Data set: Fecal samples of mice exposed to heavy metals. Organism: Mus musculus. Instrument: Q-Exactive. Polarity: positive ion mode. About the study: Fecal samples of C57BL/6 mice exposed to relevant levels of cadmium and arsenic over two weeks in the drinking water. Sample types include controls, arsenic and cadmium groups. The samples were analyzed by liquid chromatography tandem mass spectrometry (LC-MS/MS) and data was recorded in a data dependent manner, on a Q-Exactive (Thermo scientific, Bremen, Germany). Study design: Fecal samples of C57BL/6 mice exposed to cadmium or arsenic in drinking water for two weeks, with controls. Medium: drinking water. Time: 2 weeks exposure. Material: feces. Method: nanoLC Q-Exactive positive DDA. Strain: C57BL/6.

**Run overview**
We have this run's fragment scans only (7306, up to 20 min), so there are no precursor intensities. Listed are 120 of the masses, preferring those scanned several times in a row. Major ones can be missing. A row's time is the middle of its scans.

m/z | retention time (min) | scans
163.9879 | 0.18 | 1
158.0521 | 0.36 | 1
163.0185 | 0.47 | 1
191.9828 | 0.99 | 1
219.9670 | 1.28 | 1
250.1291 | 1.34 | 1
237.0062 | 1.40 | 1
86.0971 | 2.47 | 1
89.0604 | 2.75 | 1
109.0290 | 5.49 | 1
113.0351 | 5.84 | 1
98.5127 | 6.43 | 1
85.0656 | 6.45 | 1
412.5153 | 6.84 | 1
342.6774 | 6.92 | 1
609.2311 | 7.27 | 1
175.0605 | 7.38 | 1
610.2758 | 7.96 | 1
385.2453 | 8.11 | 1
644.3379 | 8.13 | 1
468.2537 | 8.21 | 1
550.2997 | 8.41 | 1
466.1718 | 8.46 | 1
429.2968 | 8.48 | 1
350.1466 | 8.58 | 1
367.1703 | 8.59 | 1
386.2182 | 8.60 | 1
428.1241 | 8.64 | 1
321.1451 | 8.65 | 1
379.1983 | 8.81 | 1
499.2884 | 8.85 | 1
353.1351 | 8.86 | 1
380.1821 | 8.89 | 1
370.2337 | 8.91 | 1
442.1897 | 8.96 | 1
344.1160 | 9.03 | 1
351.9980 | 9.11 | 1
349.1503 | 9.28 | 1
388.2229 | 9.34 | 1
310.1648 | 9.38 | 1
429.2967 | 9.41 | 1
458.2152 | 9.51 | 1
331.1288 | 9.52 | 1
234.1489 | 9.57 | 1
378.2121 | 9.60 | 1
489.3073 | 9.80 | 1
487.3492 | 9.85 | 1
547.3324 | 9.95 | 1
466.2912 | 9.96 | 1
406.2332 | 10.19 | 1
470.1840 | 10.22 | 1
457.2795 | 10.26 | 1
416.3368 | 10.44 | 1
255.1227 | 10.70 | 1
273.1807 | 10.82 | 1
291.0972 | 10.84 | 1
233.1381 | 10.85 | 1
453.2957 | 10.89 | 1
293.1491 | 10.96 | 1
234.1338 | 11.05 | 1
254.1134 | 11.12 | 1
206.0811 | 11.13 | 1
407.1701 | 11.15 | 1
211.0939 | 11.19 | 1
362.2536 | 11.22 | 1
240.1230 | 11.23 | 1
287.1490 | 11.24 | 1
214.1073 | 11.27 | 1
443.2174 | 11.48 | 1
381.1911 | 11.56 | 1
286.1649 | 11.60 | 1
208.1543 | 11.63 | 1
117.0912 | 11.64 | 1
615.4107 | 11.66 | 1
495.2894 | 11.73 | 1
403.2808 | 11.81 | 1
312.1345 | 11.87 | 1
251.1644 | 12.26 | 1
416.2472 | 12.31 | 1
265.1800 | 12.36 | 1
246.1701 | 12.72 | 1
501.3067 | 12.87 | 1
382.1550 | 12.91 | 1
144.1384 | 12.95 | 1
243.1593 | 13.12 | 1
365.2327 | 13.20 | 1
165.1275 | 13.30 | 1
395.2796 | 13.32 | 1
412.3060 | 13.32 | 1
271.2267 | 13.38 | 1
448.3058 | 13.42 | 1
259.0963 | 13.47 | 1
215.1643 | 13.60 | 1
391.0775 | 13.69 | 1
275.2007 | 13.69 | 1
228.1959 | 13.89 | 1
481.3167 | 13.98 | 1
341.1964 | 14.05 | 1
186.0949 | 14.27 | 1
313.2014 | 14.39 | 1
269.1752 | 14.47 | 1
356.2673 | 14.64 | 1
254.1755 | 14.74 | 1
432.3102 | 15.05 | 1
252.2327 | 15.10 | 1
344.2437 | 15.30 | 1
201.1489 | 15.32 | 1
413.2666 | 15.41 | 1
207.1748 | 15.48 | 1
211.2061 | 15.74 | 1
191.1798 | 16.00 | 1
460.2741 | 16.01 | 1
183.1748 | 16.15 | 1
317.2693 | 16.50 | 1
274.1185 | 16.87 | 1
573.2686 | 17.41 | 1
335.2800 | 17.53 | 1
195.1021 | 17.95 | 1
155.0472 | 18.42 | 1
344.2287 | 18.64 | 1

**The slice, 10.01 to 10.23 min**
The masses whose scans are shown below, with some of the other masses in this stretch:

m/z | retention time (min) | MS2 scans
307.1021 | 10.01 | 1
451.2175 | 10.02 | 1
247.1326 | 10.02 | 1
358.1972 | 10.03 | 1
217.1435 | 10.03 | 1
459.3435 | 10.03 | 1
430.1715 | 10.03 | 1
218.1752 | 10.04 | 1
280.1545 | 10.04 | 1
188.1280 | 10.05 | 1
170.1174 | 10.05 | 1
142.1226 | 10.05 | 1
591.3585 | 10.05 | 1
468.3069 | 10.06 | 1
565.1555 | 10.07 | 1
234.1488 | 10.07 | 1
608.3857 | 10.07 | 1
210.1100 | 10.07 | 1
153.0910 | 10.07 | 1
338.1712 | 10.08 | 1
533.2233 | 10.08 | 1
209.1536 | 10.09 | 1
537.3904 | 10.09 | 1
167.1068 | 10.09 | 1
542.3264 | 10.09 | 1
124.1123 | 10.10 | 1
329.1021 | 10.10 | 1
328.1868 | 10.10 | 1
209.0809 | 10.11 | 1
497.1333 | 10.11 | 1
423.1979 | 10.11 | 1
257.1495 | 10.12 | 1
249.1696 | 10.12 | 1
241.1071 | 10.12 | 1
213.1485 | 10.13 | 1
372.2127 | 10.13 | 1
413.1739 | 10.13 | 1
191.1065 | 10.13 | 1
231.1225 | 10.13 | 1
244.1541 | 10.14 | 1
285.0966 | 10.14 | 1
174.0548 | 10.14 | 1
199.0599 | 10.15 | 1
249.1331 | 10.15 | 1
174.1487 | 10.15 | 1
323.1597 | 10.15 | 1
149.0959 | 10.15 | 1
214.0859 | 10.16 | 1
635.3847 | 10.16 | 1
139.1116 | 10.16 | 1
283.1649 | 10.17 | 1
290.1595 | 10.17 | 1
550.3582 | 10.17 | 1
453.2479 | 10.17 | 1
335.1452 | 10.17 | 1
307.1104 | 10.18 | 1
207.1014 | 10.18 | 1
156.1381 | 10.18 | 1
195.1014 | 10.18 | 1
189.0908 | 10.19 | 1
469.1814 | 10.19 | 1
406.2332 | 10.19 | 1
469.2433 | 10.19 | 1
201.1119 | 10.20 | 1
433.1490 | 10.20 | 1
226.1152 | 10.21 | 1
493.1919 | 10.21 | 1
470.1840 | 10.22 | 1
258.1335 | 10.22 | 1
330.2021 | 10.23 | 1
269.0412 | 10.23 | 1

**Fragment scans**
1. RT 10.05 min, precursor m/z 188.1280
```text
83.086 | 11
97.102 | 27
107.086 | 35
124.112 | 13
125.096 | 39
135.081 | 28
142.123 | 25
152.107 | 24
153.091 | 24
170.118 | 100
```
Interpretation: [M+H]+ of C9H17NO3; best candidate, uncertain: 9-amino-9-oxononanoic acid, NC(=O)CCCCCCCC(=O)O. Estimated probability 0.53.
Assigned peaks:
  170.118 C9H16NO2+ loss of H2O
  153.091 C9H13O2+ loss of H2O + NH3
  152.107 C9H14NO+ loss of 2 H2O
  142.123 C8H16NO+ loss of CH2O2
  135.081 C9H11O+ loss of 2 H2O + NH3
  125.096 C8H13O+ loss of CH5NO2
  124.112 C8H14N+ loss of CH2O2 + H2O
  107.086 C8H11+
  97.102 C7H13+ loss of C2H5NO3
  83.086 C6H11+ loss of C3H7NO3
Structure candidates for C9H17NO3 [M+H]+, most likely first:
  9-amino-9-oxononanoic acid, NC(=O)CCCCCCCC(=O)O 53%
  8-amino-7-oxononanoic acid, CC(N)C(=O)CCCCCC(=O)O 7%
  8-amino-2-methyl-8-oxooctanoic acid, CC(CCCCCC(N)=O)C(=O)O 5%
  none of these 35%

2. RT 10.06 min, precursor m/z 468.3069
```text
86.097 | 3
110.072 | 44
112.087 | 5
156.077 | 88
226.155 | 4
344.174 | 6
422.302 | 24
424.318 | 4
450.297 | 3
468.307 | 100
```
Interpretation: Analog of *NC(Cc1cnc[nH]1)C(=O)O with * = one 13:1 alkyl chain; mass difference +132.0423, +C5H8O4. Likely C24H41N3O6, observed as [M+H]+. Treat the relationship as a lead only.
Assigned peaks:
  468.307 C24H42N3O6+ precursor
  424.318 C23H42N3O4+ loss of CO2
  422.302 C23H40N3O4+ loss of CH2O2
  156.077 C6H10N3O2+
  112.087 C5H10N3+
  110.072 C5H8N3+

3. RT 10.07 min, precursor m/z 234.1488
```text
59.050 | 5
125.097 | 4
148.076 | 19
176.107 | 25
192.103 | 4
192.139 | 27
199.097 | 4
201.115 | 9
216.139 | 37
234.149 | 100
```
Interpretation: The ion is C14H20NO2+. Estimated probability 0.97.
Assigned peaks:
  234.149 C14H20NO2+ precursor
  216.139 C14H18NO+ loss of H2O
  201.115 C13H15NO+•
  192.139 C12H18NO+ loss of C2H2O
  192.103 C11H14NO2+ loss of C3H6
  176.107 C11H14NO+ loss of C3H6O
  148.076 C9H10NO+ loss of C5H10O
  125.097 C8H13O+ loss of C6H7NO
  59.050 C3H7O+ loss of C11H13NO

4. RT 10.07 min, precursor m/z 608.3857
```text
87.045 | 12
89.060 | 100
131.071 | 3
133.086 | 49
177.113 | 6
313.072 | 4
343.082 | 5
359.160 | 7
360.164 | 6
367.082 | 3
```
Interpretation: C26H54O14, seen as [M+NH4]+; assigned to HO-PEG13-OH, OCCOCCOCCOCCOCCOCCOCCOCCOCCOCCOCCOCCOCCO. Estimated probability 0.95. Likely class: Organooxygen compounds.
Assigned peaks:
  177.113 C8H17O4+ (piece *CCOCCOCCOCCO)
  133.086 C6H13O3+ (piece *CCOCCOCCO)
  89.060 C4H9O2+ (piece *CCOCCO)
  87.045 C4H7O2+
Structure candidates for C26H54O14 [M+NH4]+, most likely first:
  HO-PEG13-OH, OCCOCCOCCOCCOCCOCCOCCOCCOCCOCCOCCOCCOCCO 95%
  none of these 5%

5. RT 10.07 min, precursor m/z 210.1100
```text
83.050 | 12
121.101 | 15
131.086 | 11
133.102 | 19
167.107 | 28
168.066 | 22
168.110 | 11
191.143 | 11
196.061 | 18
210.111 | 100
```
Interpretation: Elutes with scan 1, and the two masses fit one molecule, C9H17NO3, as [M+H]+ there and [M+Na]+ here. That would make the ion C9H17NNaO3+.

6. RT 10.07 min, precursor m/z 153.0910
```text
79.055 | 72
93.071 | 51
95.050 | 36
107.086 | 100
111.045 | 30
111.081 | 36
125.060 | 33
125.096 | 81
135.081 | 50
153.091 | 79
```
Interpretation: The ion is C9H13O2+. Possibly formed in the source. Estimated probability 1.00.
Assigned peaks:
  153.091 C9H13O2+ precursor
  135.081 C9H11O+ loss of H2O
  125.096 C8H13O+ loss of CO
  125.060 C7H9O2+ loss of C2H4
  111.081 C7H11O+ loss of C2H2O
  111.045 C6H7O2+ loss of C3H6
  107.086 C8H11+ loss of CH2O2
  95.050 C6H7O+ loss of C3H6O
  93.071 C7H9+ loss of C2H4O2
  79.055 C6H7+ loss of C3H6O2

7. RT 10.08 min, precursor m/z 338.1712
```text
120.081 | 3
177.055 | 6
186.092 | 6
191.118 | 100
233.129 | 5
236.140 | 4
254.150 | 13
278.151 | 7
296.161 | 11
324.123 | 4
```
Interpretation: The ion is C16H24N3O5+. Estimated probability 0.94. Likely class: Carboxylic acids and derivatives.
Assigned peaks:
  296.161 C14H22N3O4+ loss of C2H2O
  278.151 C14H20N3O3+ loss of C2H4O2
  254.150 C12H20N3O3+ loss of C4H4O2
  233.129 C13H17N2O2+ loss of C3H7NO3
  191.118 C11H15N2O+ loss of C5H9NO4
  186.092 C12H12NO+ loss of C4H12N2O4
  177.055 C10H9O3+ loss of C6H15N3O2

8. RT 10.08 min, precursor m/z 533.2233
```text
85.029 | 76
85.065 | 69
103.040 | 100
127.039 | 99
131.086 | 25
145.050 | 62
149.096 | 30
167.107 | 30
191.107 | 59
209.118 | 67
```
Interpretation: Mass differences fit C12H20O10 to 209.118. Fragments with one fitting formula: 131.086 C10H11+, 103.040 C4H7O3+, 85.065 C5H9O+, 85.029 C4H5O2+.

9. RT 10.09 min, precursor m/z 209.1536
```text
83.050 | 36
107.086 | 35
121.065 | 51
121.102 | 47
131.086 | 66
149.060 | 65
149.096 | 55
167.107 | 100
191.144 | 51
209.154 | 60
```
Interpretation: The ion is C13H21O2+. Estimated probability 0.99.
Assigned peaks:
  209.154 C13H21O2+ precursor
  191.144 C13H19O+ loss of H2O
  167.107 C10H15O2+ loss of C3H6
  149.096 C10H13O+ loss of C3H8O
  131.086 C10H11+
  121.102 C9H13+ loss of C4H8O2
  121.065 C8H9O+ loss of C5H12O
  107.086 C8H11+ loss of C5H10O2
  83.050 C5H7O+ loss of C8H14O

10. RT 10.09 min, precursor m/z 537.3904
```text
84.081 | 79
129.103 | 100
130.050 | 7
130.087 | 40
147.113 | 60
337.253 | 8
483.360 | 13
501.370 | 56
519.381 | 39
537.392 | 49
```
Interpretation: Ion C30H53N2O6+, likely [M+H]+ of C30H52N2O6; structure open. Estimated probability 0.96. Likely class: Steroids and steroid derivatives.
Assigned peaks:
  537.392 C30H53N2O6+ precursor
  519.381 C30H51N2O5+ loss of H2O
  501.370 C30H49N2O4+ loss of 2 H2O
  483.360 C30H47N2O3+ loss of 3 H2O
  147.113 C6H15N2O2+
  130.087 C6H12NO2+
  130.050 C5H8NO3+
  129.103 C6H13N2O+
  84.081 C5H10N+
Structure candidates for C30H52N2O6 [M+H]+, most likely first:
  Lys-bMCA, CC(CCC(=O)NC(CCCCN)C(=O)O)C1CCC2C3C(O)C(O)C4CC(O)CCC4(C)C3CCC12C (in silico) 7%
  Lys-CA, CC(CCC(=O)NC(CCCCN)C(=O)O)C1CCC2C3C(O)CC4CC(O)CCC4(C)C3CC(O)C12C 5%
  none of these 88%

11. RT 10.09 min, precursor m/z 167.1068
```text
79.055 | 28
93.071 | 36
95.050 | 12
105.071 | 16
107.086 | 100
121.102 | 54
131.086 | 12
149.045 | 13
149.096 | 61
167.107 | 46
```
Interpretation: The ion is C10H15O2+. Estimated probability 1.00.
Assigned peaks:
  167.107 C10H15O2+ precursor
  149.096 C10H13O+ loss of H2O
  131.086 C10H11+ loss of 2 H2O
  121.102 C9H13+ loss of CH2O2
  107.086 C8H11+ loss of C2H4O2
  105.071 C8H9+ loss of C2H6O2
  95.050 C6H7O+ loss of C4H8O
  93.071 C7H9+ loss of C3H6O2
  79.055 C6H7+ loss of C4H8O2

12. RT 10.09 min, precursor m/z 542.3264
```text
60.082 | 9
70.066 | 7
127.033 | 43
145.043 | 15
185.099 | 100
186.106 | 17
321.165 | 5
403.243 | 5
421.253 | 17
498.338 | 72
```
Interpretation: Mass differences fit CO2 to 498.338. Fragments with one fitting formula: 70.066 C4H8N+, 60.082 C3H10N+.

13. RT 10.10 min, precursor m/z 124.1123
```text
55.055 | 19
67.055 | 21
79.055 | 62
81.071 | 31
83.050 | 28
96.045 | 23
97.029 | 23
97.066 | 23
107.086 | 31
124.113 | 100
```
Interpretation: The ion is C8H14N+. Estimated probability 0.99.
Assigned peaks:
  124.113 C8H14N+ precursor
  107.086 C8H11+ loss of NH3
  81.071 C6H9+ loss of C2H5N
  79.055 C6H7+ loss of C2H7N
  67.055 C5H7+ loss of C3H7N
  55.055 C4H7+ loss of C4H7N

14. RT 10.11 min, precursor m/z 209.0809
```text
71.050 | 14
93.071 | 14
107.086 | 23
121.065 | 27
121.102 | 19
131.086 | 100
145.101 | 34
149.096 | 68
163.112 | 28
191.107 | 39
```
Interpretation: The ion is C11H13O4+. Estimated probability 1.00.
Assigned peaks:
  131.086 C10H11+ loss of CH2O4
  121.102 C9H13+ loss of C2O4
  121.065 C8H9O+ loss of C3H4O3
  107.086 C8H11+ loss of C3H2O4
  93.071 C7H9+ loss of C4H4O4
  71.050 C4H7O+ loss of C7H6O3

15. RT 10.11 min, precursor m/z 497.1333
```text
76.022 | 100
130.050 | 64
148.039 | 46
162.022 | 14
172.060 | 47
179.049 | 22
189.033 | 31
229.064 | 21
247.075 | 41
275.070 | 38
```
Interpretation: Ion C20H25N4O9S+, likely [M+H]+ of C20H24N4O9S; structure open. Estimated probability 0.79.
Assigned peaks:
  275.070 C10H15N2O5S+
  247.075 C9H15N2O4S+
  229.064 C9H13N2O3S+
  179.049 C5H11N2O3S+
  172.060 C7H10NO4+
  162.022 C5H8NO3S+
  148.039 C8H6NO2+
  130.050 C5H8NO3+
  76.022 C2H6NS+

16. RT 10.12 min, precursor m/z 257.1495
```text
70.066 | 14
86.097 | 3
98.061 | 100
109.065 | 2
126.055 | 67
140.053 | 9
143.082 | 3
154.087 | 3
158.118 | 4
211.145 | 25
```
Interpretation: Ion C12H21N2O4+, likely [M+H]+ of C12H20N2O4; structure open. Estimated probability 0.89. Likely class: Carboxylic acids and derivatives.
Assigned peaks:
  211.145 C11H19N2O2+ loss of CH2O2
  158.118 C8H16NO2+ loss of C4H5NO2
  126.055 C6H8NO2+ loss of C6H13NO2
  98.061 C5H8NO+ loss of C7H13NO3
  70.066 C4H8N+ loss of C8H13NO4
Structure candidates for C12H20N2O4 [M+H]+, most likely first:
  CCC(C)C(NC(=O)CN1CCCC1=O)C(=O)O 16%
  CCC(C)C(NC(=O)C1CCCN1C=O)C(=O)O (in silico) 12%
  none of these 72%

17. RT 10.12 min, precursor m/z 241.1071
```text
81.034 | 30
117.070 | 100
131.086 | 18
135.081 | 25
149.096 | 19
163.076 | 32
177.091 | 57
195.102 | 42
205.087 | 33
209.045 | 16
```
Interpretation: Ion C12H17O5+, likely [M+H]+ of C12H16O5; structure open. Estimated probability 0.93.
Assigned peaks:
  205.087 C12H13O3+ loss of 2 H2O
  195.102 C11H15O3+ loss of CH2O2
  177.091 C11H13O2+ loss of CH2O2 + H2O
  163.076 C10H11O2+ loss of C2H6O3
  149.096 C10H13O+ loss of C2H4O4
  135.081 C9H11O+ loss of C3H6O4
  131.086 C10H11+ loss of C2H6O5
  117.070 C9H9+ loss of C3H8O5
  81.034 C5H5O+ loss of C7H12O4

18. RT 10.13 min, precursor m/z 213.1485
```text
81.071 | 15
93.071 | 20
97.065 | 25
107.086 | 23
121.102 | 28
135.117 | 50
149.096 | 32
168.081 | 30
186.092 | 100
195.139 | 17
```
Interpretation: Ion C12H21O3+, likely [M+H]+ of C12H20O3; structure open. Estimated probability 0.84.
Assigned peaks:
  195.139 C12H19O2+ loss of H2O
  149.096 C10H13O+
  135.117 C10H15+ loss of C2H6O3
  121.102 C9H13+ loss of C3H8O3
  107.086 C8H11+ loss of C4H10O3
  97.065 C6H9O+ loss of C6H12O2
  93.071 C7H9+ loss of C5H12O3
  81.071 C6H9+ loss of C6H12O3

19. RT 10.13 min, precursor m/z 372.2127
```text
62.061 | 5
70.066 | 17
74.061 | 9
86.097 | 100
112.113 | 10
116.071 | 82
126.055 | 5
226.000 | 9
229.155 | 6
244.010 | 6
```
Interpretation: Ion C17H30N3O6+, likely [M+H]+ of C17H29N3O6; structure open. Estimated probability 0.93. Likely class: Carboxylic acids and derivatives.
Assigned peaks:
  229.155 C11H21N2O3+ loss of C6H9NO3
  126.055 C6H8NO2+
  116.071 C5H10NO2+
  112.113 C7H14N+
  86.097 C5H12N+
  74.061 C3H8NO+
  70.066 C4H8N+
  62.061 C2H8NO+

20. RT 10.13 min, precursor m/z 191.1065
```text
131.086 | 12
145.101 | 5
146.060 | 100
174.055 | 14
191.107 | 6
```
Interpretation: The ion is C12H15O2+. This scan alone may not settle the call. Some main peaks are unassigned, so the spectrum may be mixed.

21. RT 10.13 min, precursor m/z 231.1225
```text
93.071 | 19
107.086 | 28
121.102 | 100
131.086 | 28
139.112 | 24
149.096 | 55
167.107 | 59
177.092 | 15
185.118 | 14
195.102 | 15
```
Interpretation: Ion C11H19O5+, likely [M+H]+ of C11H18O5; structure open. Estimated probability 0.74.
Assigned peaks:
  195.102 C11H15O3+ loss of 2 H2O
  185.118 C10H17O3+ loss of CH2O2
  177.092 C11H13O2+ loss of 3 H2O
  167.107 C10H15O2+ loss of CH2O2 + H2O
  149.096 C10H13O+
  139.112 C9H15O+ loss of C2H4O4
  131.086 C10H11+
  121.102 C9H13+ loss of C2H6O5
  107.086 C8H11+ loss of C3H8O5
  93.071 C7H9+ loss of C4H10O5

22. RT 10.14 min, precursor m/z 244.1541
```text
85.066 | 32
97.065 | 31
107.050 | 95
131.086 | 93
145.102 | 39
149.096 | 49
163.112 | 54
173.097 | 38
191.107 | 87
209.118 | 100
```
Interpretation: The ion is C12H22NO4+. Estimated probability 1.00. Likely class: Fatty Acyls.
Assigned peaks:
  209.118 C12H17O3+ loss of H2O + NH3
  191.107 C12H15O2+ loss of 2 H2O + NH3
  173.097 C12H13O+
  163.112 C11H15O+
  149.096 C10H13O+
  145.102 C11H13+
  131.086 C10H11+
  107.050 C7H7O+
  97.065 C6H9O+ loss of C6H13NO3
  85.066 C5H9O+ loss of C7H13NO3

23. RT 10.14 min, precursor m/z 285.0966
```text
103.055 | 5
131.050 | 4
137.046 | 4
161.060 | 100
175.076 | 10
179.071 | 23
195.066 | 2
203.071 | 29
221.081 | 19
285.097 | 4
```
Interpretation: The ion is C13H17O7+. Estimated probability 0.96.
Assigned peaks:
  285.097 C13H17O7+ precursor
  221.081 C12H13O4+ loss of CH2O2 + H2O
  203.071 C12H11O3+
  179.071 C10H11O3+ loss of C3H6O4
  175.076 C11H11O2+ loss of C2H6O5
  161.060 C10H9O2+ loss of C3H8O5
  131.050 C9H7O+ loss of C4H10O6
  103.055 C8H7+ loss of C5H10O7

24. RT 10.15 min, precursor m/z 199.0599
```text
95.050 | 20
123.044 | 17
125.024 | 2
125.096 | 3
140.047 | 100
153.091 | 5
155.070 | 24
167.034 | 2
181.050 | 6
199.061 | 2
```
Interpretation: [M+H]+, C9H10O5, COc1cc(C(=O)O)cc(OC)c1O, Syringic acid [level 2].
Assigned peaks:
  199.061 C9H11O5+ precursor
  181.050 C9H9O4+ loss of H2O
  167.034 C8H7O4+ loss of CH4O
  155.070 C8H11O3+ loss of CO2
  140.047 C7H8O3+•
  125.024 C6H5O3+ loss of C3H6O2
  123.044 C7H7O2+ loss of C2H4O3
  95.050 C6H7O+ loss of C3H4O4

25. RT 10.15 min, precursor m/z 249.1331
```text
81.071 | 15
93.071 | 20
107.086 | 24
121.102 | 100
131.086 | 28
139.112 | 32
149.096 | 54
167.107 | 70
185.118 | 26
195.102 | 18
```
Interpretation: Ion C11H21O6+, likely [M+H]+ of C11H20O6; structure open. Estimated probability 0.81.
Assigned peaks:
  195.102 C11H15O3+ loss of 3 H2O
  185.118 C10H17O3+ loss of CH2O2 + H2O
  167.107 C10H15O2+
  149.096 C10H13O+
  139.112 C9H15O+ loss of C2H6O5
  131.086 C10H11+
  121.102 C9H13+
  107.086 C8H11+
  93.071 C7H9+
  81.071 C6H9+ loss of C5H12O6
Structure candidates for C11H20O6 [M+H]+, most likely first:
  2,3-dihydroxyundecanedioic acid, O=C(O)CCCCCCCC(O)C(O)C(=O)O 42%
  none of these 58%

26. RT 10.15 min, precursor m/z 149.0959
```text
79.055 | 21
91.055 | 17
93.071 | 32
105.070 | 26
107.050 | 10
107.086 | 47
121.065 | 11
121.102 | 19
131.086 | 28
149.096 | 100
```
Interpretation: The ion is C10H13O+. Possibly formed in the source. Estimated probability 1.00.
Assigned peaks:
  149.096 C10H13O+ precursor
  131.086 C10H11+ loss of H2O
  121.102 C9H13+ loss of CO
  121.065 C8H9O+ loss of C2H4
  107.086 C8H11+ loss of C2H2O
  107.050 C7H7O+ loss of C3H6
  105.070 C8H9+ loss of C2H4O
  93.071 C7H9+ loss of C3H4O
  91.055 C7H7+ loss of C3H6O
  79.055 C6H7+ loss of C4H6O

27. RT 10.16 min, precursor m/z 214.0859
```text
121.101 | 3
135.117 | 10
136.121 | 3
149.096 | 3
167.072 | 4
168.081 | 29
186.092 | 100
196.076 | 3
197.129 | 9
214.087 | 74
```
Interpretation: Ion C13H12NO2+, likely [M+H]+ of C13H11NO2; structure open. Estimated probability 0.89.
Assigned peaks:
  214.087 C13H12NO2+ precursor
  186.092 C12H12NO+ loss of CO
  168.081 C12H10N+ loss of CH2O2

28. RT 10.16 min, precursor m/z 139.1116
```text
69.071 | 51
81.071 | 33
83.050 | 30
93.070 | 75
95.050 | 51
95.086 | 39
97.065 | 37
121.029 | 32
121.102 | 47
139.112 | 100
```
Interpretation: The ion is C9H15O+. Estimated probability 1.00.
Assigned peaks:
  139.112 C9H15O+ precursor
  121.102 C9H13+ loss of H2O
  97.065 C6H9O+ loss of C3H6
  95.086 C7H11+ loss of C2H4O
  95.050 C6H7O+ loss of C3H8
  93.070 C7H9+ loss of C2H6O
  83.050 C5H7O+ loss of C4H8
  81.071 C6H9+ loss of C3H6O
  69.071 C5H9+ loss of C4H6O

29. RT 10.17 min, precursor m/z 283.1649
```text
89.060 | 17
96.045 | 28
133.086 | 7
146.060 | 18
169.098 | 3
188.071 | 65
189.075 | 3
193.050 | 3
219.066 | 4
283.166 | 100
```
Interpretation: Fragments with one fitting formula: 96.045 C5H6NO+, 89.060 C4H9O2+. Possible markers: 89.060 (polyethylene glycol unit). Candidate ion formulas, none certain: C14H23N2O4+ 0.34.

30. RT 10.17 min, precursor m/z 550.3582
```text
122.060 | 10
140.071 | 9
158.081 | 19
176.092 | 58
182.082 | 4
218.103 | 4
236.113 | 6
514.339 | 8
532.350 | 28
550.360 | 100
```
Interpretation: Mass differences fit H2O to 532.350, 2 H2O to 514.339. Candidate ion formulas, none certain: C27H52NO10+ 0.85. The first would be C27H51NO10 as [M+H]+. If C27H52NO10+: fragment formulas: 532.350 C27H50NO9+, 514.339 C27H48NO8+, 236.113 C9H18NO6+, 218.103 C9H16NO5+, 182.082 C9H12NO3+, 176.092 C7H14NO4+, 158.081 C7H12NO3+, 140.071 C7H10NO2+, 122.060 C7H8NO+.

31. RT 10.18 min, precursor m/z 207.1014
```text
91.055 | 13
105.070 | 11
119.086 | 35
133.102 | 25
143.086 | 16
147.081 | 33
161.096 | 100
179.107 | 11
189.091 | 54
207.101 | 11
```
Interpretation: The ion is C12H15O3+. Estimated probability 1.00.
Assigned peaks:
  207.101 C12H15O3+ precursor
  189.091 C12H13O2+ loss of H2O
  179.107 C11H15O2+ loss of CO
  161.096 C11H13O+ loss of CH2O2
  147.081 C10H11O+ loss of C2H4O2
  143.086 C11H11+ loss of CH2O2 + H2O
  133.102 C10H13+ loss of C2H2O3
  119.086 C9H11+ loss of C3H4O3
  105.070 C8H9+ loss of C4H6O3
  91.055 C7H7+ loss of C5H8O3

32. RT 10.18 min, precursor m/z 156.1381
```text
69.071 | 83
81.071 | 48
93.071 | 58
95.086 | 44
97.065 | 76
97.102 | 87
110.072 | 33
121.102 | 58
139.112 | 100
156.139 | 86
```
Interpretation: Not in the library, but it fragments like Allyl hexanoate (C=CCOC(=O)CCCCC) offset by -0.9840 = +HN -O. Likely C9H17NO, observed as [M+H]+. Likely change: O replaced by NH (such as acid to amide). Treat the relationship as a lead only.
Assigned peaks:
  156.139 C9H18NO+ precursor
  139.112 C9H15O+ loss of NH3
  121.102 C9H13+ loss of H2O + NH3
  97.102 C7H13+ loss of C2H5NO
  97.065 C6H9O+ loss of C3H9N
  95.086 C7H11+ loss of C2H7NO
  93.071 C7H9+
  81.071 C6H9+ loss of C3H9NO
  69.071 C5H9+ loss of C4H9NO

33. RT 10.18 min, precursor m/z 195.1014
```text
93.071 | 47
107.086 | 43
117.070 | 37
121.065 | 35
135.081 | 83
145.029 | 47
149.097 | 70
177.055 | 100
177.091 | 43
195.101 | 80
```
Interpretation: Comes out with scan 21, and the two masses fit one molecule, C11H18O5, as [M+H]+ there and [M+H-2H2O]+ here. The ion is then C11H15O3+.
Assigned peaks:
  195.101 C11H15O3+ precursor
  177.091 C11H13O2+ loss of H2O
  149.097 C10H13O+ loss of CH2O2
  135.081 C9H11O+ loss of C2H4O2
  121.065 C8H9O+ loss of C3H6O2
  117.070 C9H9+ loss of C2H6O3
  107.086 C8H11+ loss of C3H4O3
  93.071 C7H9+ loss of C4H6O3

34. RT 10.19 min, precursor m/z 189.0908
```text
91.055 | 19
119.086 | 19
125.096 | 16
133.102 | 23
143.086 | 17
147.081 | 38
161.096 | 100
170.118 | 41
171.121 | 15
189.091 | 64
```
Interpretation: The ion is C12H13O2+. Estimated probability 1.00.
Assigned peaks:
  189.091 C12H13O2+ precursor
  161.096 C11H13O+ loss of CO
  147.081 C10H11O+ loss of C2H2O
  143.086 C11H11+ loss of CH2O2
  133.102 C10H13+ loss of C2O2
  119.086 C9H11+ loss of C3H2O2
  91.055 C7H7+ loss of C5H6O2
Structure candidates for C12H14O3 [M+H-H2O]+, most likely first:
  7-(5-oxocyclopenten-1-yl)hept-5-ynoic acid, O=C(O)CCCC#CCC1=CCCC1=O 9%
  none of these 91%

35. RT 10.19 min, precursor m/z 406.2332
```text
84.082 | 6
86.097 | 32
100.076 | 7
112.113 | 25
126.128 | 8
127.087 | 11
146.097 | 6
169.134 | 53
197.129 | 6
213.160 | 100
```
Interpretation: Ion C21H32N3O5+, likely [M+H]+ of C21H31N3O5; structure open. Estimated probability 0.95.
Assigned peaks:
  213.160 C11H21N2O2+ loss of C10H11NO3
  197.129 C10H17N2O2+
  169.134 C9H17N2O+
  146.097 C10H12N+
  127.087 C6H11N2O+
  126.128 C8H16N+
  112.113 C7H14N+
  100.076 C5H10NO+
  86.097 C5H12N+
  84.082 C5H10N+

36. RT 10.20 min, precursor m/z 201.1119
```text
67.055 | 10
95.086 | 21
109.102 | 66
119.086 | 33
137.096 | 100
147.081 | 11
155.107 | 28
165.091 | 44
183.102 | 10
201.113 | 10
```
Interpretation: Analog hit: Azelaic acid | O=C(O)CCCCCCCC(=O)O | [M+H]+ | delta +12.0000 | +C. Formula C10H16O4, [M+H]+. The formula is firmer than the structure.
Assigned peaks:
  201.113 C10H17O4+ precursor
  183.102 C10H15O3+ loss of H2O
  165.091 C10H13O2+ loss of 2 H2O
  155.107 C9H15O2+ loss of CH2O2
  147.081 C10H11O+ loss of 3 H2O
  137.096 C9H13O+ loss of CH2O2 + H2O
  119.086 C9H11+
  109.102 C8H13+ loss of C2H4O4
  95.086 C7H11+ loss of C3H6O4
  67.055 C5H7+ loss of C5H10O4

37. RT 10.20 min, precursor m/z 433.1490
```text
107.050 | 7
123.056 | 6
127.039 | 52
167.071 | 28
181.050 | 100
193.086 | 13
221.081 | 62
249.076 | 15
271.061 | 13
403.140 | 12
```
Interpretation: Ion C22H25O9+, likely [M+H]+ of C22H24O9; structure open. Estimated probability 0.81.
Assigned peaks:
  403.140 C21H23O8+ loss of CH2O
  271.061 C15H11O5+ loss of C7H14O4
  249.076 C13H13O5+ loss of C9H12O4
  221.081 C12H13O4+
  193.086 C11H13O3+
  181.050 C9H9O4+
  167.071 C9H11O3+
  127.039 C6H7O3+
  107.050 C7H7O+
Structure candidates, most likely first:
  COc1cc(C2OC(=O)C3C(c4cc(OC)c(O)c(OC)c4)OCC23)cc(OC)c1O as [M+H]+ (in silico) 8%
  COc1cc(C2OC(O)C3C(c4cc(OC)c(O)c(OC)c4)OC(O)C23)cc(OC)c1O as [M+H-H2O]+ 5%
  none of these 87%

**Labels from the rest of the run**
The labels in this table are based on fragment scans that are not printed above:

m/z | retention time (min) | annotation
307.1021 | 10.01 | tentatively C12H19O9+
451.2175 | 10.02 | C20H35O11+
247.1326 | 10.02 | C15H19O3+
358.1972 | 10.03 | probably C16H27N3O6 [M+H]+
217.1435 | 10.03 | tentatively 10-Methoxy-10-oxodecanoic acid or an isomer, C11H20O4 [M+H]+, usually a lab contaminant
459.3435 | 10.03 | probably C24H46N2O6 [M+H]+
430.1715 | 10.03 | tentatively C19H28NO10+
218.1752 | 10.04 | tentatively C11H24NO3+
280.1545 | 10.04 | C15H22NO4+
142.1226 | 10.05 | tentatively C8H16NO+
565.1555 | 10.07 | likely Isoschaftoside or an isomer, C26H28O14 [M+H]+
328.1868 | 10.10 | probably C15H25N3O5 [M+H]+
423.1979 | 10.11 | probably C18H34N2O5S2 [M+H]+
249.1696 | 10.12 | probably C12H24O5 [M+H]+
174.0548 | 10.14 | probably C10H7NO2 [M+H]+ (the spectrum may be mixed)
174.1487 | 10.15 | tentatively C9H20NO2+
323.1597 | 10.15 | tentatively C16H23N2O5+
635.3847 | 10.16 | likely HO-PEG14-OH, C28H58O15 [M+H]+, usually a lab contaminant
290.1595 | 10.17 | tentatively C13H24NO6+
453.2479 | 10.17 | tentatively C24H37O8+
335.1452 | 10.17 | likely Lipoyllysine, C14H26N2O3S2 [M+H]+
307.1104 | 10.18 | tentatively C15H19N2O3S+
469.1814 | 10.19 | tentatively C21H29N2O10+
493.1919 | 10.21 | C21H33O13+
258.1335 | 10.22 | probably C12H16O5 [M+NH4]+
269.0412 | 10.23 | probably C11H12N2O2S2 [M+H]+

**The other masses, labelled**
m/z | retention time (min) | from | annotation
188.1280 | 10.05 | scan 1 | tentatively 9-amino-9-oxononanoic acid, C9H17NO3 [M+H]+
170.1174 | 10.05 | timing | probably [M+H-H2O]+ of the molecule that gives 188.1280 (tentatively 9-amino-9-oxononanoic acid)
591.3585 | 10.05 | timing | probably [M+H]+ of the molecule that gives 608.3857 (HO-PEG13-OH), usually a lab contaminant
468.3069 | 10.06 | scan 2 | probably C24H41N3O6 [M+H]+
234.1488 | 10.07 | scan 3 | C14H20NO2+
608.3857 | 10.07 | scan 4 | HO-PEG13-OH, C26H54O14 [M+NH4]+, usually a lab contaminant
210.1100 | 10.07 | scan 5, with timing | probably [M+Na]+ of the molecule that gives 188.1280 (tentatively 9-amino-9-oxononanoic acid)
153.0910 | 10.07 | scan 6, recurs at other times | C9H13O2+ (perhaps background, or a peak's tail)
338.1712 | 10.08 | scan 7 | C16H24N3O5+
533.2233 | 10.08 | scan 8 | unknown
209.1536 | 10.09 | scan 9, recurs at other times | C13H21O2+ (perhaps background, or a peak's tail)
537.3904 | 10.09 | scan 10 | probably C30H52N2O6 [M+H]+
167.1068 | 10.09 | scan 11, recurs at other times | C10H15O2+ (perhaps background, or a peak's tail)
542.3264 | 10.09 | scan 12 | unknown
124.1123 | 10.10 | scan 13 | C8H14N+
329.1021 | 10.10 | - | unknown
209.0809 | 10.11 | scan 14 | C11H13O4+
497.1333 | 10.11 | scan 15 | probably C20H24N4O9S [M+H]+
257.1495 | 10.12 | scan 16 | probably C12H20N2O4 [M+H]+
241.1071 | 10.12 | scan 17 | probably C12H16O5 [M+H]+
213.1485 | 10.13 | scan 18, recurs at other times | probably C12H20O3 [M+H]+ (perhaps background, or a peak's tail)
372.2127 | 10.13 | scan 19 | probably C17H29N3O6 [M+H]+
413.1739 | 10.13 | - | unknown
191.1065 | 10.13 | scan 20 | probably C12H15O2+ (the spectrum may be mixed)
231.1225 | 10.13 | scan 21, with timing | probably [M+H-H2O]+ of the molecule that gives 249.1331 (C11H20O6)
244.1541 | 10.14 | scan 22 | C12H22NO4+
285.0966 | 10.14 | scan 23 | C13H17O7+
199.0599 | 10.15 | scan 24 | putatively Syringic acid, C9H10O5 [M+H]+
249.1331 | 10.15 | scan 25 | probably C11H20O6 [M+H]+
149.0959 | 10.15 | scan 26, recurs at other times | C10H13O+ (perhaps background, or a peak's tail)
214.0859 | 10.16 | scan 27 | probably C13H11NO2 [M+H]+
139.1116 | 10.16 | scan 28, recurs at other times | C9H15O+ (perhaps background, or a peak's tail)
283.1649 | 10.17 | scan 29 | unknown
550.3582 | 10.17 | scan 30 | unknown
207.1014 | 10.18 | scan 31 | C12H15O3+
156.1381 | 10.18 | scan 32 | probably C9H17NO [M+H]+
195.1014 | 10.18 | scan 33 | C11H15O3+
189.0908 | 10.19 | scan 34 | C12H13O2+
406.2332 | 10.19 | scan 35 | probably C21H31N3O5 [M+H]+
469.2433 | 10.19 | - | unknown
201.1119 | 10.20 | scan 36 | probably C10H16O4 [M+H]+
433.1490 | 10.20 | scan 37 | probably C22H24O9 [M+H]+
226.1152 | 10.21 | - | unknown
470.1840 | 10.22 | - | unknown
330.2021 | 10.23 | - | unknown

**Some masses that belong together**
- At 10.05 min, 3 masses probably come from one molecule, tentatively 9-amino-9-oxononanoic acid (C9H17NO3): 188.1280 [M+H]+, 210.1100 [M+Na]+ and 170.1174 [M+H-H2O]+.
- At 10.07 min, 2 masses probably come from one molecule, HO-PEG13-OH (C26H54O14), usually a lab contaminant: 608.3857 [M+NH4]+ and 591.3585 [M+H]+.
- At 10.15 min, 2 masses probably come from one molecule, C11H20O6: 249.1331 [M+H]+ and 231.1225 [M+H-H2O]+.